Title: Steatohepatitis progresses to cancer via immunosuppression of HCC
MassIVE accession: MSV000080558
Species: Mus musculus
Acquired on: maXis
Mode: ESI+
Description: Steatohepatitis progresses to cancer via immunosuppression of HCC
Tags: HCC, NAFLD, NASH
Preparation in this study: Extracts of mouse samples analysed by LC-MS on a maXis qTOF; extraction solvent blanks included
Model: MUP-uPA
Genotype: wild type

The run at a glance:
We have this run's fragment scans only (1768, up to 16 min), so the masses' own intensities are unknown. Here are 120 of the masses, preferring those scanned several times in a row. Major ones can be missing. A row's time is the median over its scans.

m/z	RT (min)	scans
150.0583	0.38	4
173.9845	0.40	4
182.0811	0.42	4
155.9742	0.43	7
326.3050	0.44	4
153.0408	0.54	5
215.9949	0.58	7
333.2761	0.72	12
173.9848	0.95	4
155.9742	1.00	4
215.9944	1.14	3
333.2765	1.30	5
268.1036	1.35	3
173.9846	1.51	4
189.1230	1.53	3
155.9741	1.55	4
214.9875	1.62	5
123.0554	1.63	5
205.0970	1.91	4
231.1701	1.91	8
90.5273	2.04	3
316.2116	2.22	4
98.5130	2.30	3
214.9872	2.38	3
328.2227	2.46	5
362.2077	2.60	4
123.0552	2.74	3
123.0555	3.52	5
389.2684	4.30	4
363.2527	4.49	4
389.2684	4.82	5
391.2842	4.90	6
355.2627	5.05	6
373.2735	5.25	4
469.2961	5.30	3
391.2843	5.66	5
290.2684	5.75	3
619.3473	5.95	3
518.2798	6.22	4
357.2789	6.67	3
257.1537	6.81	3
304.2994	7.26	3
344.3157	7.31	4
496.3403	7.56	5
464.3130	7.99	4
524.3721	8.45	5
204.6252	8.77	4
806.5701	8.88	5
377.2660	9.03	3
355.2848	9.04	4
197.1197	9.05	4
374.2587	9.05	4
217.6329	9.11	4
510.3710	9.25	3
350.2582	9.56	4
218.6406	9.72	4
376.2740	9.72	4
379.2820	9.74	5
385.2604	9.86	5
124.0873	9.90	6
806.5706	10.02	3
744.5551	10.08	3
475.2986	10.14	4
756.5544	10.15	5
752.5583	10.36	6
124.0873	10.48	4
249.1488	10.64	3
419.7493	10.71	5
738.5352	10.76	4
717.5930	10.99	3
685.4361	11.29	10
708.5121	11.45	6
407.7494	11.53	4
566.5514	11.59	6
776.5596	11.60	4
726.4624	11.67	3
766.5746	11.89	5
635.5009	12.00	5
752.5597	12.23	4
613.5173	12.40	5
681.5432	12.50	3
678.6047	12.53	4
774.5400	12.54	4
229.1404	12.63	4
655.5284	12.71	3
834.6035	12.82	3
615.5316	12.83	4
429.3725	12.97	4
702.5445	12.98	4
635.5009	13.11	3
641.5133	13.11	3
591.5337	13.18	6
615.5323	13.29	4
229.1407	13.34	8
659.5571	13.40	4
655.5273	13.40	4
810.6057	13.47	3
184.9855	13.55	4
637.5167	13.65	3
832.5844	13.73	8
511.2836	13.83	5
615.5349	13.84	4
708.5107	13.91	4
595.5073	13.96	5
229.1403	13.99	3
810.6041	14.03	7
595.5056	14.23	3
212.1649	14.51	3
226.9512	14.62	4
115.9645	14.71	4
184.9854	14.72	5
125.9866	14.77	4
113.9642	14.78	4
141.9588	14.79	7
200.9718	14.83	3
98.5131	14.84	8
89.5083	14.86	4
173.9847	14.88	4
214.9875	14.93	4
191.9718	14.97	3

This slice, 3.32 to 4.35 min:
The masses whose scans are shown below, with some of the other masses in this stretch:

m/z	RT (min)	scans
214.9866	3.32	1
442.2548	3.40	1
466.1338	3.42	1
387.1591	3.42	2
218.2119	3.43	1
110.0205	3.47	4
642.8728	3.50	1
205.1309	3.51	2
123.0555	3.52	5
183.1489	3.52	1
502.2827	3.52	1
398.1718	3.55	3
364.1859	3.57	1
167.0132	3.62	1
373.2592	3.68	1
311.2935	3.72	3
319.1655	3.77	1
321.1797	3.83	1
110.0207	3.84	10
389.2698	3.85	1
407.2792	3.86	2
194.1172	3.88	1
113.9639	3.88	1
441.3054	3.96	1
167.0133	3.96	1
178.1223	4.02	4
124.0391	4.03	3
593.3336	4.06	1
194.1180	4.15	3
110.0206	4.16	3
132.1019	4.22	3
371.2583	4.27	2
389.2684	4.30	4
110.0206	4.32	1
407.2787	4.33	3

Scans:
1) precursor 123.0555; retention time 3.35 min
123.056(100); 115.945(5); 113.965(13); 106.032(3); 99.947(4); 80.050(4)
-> Likely formula C6H6N2O ([M+H]+, ion C6H7N2O+).

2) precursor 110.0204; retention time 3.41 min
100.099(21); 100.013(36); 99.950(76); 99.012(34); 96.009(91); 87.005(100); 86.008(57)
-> Reads as inorganic or metal-containing ion. (p = 0.81)

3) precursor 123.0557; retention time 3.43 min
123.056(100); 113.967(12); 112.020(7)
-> Ion formula probably C6H7N2O+. A better scan would help confirm this.

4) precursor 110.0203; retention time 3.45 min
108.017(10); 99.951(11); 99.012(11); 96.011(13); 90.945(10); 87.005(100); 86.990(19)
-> Reads as inorganic or metal-containing ion. A better scan would help confirm this. (p = 0.80)

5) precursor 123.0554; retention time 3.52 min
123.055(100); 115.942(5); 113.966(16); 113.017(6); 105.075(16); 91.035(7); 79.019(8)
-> Ion formula C6H7N2O+; adduct and structure open. A better scan would help confirm this.

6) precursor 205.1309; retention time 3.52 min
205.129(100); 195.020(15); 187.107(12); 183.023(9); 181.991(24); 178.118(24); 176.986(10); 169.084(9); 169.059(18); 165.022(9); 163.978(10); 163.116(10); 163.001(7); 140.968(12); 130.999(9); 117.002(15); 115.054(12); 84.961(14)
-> Ion formula probably C10H18N2NaO+. A better scan would help confirm this. Much of the strong signal is not assigned to this ion.

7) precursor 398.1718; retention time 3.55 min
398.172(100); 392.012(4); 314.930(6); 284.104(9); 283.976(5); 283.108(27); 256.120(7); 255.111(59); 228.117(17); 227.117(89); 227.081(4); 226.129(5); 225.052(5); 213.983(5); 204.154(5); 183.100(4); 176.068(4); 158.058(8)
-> Likely formula C21H23N3O5 ([M+H]+, ion C21H24N3O5+). (p = 0.79).
Ranked candidates for C21H23N3O5 [M+H]+:
0.21 O=C(Cc1c[nH]c2ccccc12)C(=O)N1CCCC1C(=O)N1CCCC1C(=O)O (in silico)
0.79 not listed

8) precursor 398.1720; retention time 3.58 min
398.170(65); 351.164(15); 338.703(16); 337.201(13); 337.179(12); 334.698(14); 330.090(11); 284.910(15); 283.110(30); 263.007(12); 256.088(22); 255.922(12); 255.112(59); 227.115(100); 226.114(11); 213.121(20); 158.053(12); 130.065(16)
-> Likely formula C21H23N3O5 ([M+H]+, ion C21H24N3O5+). A better scan would help confirm this. (p = 0.79).
Ranked candidates for C21H23N3O5 [M+H]+:
0.15 O=C(Cc1c[nH]c2ccccc12)C(=O)N1CCCC1C(=O)N1CCCC1C(=O)O (in silico)
0.85 not listed

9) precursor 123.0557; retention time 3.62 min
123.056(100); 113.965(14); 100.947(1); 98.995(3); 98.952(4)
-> Ion formula probably C6H7N2O+.

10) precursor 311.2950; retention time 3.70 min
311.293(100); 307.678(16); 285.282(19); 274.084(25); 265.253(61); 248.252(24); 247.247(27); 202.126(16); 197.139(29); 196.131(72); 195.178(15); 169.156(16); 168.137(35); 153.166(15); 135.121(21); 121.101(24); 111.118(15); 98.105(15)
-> Ion formula probably C20H39O2+. Much of the strong signal is not assigned to this ion.

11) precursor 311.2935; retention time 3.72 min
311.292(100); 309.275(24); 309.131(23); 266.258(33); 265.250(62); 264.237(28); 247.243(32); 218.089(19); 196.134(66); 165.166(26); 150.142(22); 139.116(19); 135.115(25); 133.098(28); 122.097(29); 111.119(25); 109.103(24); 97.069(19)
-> Ion formula probably C20H39O2+. Much of the strong signal is not assigned to this ion.

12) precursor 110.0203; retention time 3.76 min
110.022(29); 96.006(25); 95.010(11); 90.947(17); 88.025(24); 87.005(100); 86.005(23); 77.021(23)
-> Reads as inorganic or metal-containing ion. A better scan would help confirm this. (p = 0.80)

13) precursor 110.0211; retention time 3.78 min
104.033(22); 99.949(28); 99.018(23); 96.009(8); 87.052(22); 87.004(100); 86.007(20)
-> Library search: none. No formula scored well.

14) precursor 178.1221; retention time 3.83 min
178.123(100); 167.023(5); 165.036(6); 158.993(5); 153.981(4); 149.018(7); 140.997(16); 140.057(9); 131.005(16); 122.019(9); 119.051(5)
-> Ion formula probably C11H16NO+. A better scan would help confirm this.

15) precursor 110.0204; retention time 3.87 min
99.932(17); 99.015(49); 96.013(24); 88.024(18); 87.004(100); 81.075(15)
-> Reads as inorganic or metal-containing ion. A better scan would help confirm this. (p = 0.80)

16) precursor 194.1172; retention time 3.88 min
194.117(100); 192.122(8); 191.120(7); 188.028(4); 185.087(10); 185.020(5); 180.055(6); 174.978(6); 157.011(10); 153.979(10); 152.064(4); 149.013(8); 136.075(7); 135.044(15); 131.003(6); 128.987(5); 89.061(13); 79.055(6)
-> Assigned ions: 136.075 C8H10NO+, 135.044 C8H7O2+. Ion formula probably C11H16NO2+.

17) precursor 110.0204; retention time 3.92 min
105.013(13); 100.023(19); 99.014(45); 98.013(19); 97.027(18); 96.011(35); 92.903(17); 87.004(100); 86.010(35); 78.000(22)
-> Reads as inorganic or metal-containing ion. A better scan would help confirm this. (p = 0.80)

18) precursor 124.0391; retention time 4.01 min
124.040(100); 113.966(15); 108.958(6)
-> Ion formula C6H6NO2+; adduct and structure open. A better scan would help confirm this.

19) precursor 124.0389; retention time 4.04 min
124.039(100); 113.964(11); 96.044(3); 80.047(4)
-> Ion formula probably C6H6NO2+.

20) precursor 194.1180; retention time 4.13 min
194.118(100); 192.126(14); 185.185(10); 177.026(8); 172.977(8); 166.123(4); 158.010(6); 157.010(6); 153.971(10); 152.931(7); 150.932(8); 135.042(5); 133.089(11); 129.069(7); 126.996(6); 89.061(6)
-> Ion formula probably C11H16NO2+. A better scan would help confirm this.

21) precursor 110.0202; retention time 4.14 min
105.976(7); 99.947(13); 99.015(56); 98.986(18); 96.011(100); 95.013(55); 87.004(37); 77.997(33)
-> Reads as inorganic or metal-containing ion. A better scan would help confirm this. (p = 0.80)

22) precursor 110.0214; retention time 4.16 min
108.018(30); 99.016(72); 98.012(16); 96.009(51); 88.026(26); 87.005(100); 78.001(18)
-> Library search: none. No formula scored well.

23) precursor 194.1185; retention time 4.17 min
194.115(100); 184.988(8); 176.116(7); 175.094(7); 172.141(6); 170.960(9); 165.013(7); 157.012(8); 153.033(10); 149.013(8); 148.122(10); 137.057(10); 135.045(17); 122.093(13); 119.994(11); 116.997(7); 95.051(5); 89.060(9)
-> Ion formula probably C11H16NO2+. A better scan would help confirm this.

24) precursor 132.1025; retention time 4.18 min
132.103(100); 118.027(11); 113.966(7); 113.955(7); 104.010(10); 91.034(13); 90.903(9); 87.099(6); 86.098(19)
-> Ion formula probably C6H14NO2+.

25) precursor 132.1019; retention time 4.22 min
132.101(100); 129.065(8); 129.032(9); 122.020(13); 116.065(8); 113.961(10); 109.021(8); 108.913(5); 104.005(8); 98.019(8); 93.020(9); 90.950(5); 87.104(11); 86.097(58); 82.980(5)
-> Likely formula C6H13NO2 ([M+H]+, ion C6H14NO2+).

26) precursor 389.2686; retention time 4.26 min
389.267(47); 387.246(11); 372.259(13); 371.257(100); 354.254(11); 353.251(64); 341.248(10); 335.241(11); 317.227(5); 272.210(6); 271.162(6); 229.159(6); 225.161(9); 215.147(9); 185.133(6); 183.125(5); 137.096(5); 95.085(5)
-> Likely formula C24H36O4 ([M+H]+, ion C24H37O4+).

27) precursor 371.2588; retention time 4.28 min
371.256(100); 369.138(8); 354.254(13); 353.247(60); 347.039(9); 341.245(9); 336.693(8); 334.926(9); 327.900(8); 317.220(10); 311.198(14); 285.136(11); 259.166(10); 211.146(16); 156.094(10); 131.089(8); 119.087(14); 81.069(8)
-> Ion formula probably C24H35O3+. (p = 0.82)

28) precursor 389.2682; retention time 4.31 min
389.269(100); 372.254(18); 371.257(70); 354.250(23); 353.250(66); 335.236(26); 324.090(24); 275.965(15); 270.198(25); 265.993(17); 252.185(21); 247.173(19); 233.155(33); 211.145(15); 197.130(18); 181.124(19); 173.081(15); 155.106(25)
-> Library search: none. No formula scored well. Mass differences fit H2O to 371.257, 3 H2O to 335.236.

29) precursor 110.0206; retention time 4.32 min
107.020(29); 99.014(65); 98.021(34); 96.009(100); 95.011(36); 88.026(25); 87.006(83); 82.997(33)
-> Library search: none. No formula scored well.

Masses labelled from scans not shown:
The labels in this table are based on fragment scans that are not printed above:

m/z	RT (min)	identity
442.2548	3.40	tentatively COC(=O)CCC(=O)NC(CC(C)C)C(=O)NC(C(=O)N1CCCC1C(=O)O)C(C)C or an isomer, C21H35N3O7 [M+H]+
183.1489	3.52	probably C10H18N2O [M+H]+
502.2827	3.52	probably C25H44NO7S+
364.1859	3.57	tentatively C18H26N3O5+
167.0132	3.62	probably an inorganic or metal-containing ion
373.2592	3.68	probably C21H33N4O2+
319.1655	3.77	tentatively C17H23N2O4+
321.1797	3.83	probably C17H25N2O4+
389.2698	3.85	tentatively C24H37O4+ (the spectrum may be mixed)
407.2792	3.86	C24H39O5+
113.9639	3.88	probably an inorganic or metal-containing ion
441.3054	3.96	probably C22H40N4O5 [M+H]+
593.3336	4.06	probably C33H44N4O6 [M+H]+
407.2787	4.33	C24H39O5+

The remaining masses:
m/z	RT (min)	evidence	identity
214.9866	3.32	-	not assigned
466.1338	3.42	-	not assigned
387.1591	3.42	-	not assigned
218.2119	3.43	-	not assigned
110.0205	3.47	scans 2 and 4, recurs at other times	probably an inorganic or metal-containing ion (perhaps background, or a peak's tail)
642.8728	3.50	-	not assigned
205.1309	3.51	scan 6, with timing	probably [M+Na]+ of the molecule that gives 183.1489 (C10H18N2O)
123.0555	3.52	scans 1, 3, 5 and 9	probably C6H6N2O [M+H]+
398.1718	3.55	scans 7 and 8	probably C21H23N3O5 [M+H]+
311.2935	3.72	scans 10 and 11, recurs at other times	tentatively C20H39O2+ (the spectrum may be mixed) (perhaps background, or a peak's tail)
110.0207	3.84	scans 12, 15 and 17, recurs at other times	probably an inorganic or metal-containing ion (perhaps background, or a peak's tail)
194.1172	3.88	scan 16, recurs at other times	tentatively C11H16NO2+ (perhaps background, or a peak's tail)
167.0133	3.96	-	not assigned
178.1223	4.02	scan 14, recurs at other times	tentatively C11H16NO+ (perhaps background, or a peak's tail)
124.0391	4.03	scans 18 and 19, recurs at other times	probably C6H6NO2+ (perhaps background, or a peak's tail)
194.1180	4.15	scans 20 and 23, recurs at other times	tentatively C11H16NO2+ (perhaps background, or a peak's tail)
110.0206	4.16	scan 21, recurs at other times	probably an inorganic or metal-containing ion (perhaps background, or a peak's tail)
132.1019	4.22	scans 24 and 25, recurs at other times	probably C6H13NO2 [M+H]+ (perhaps background, or a peak's tail)
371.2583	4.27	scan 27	tentatively C24H35O3+
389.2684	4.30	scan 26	probably C24H36O4 [M+H]+
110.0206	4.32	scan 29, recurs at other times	not assigned (perhaps background, or a peak's tail)

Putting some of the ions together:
- At 3.52 min, 2 masses probably come from one molecule, C10H18N2O: 183.1489 [M+H]+ and 205.1309 [M+Na]+.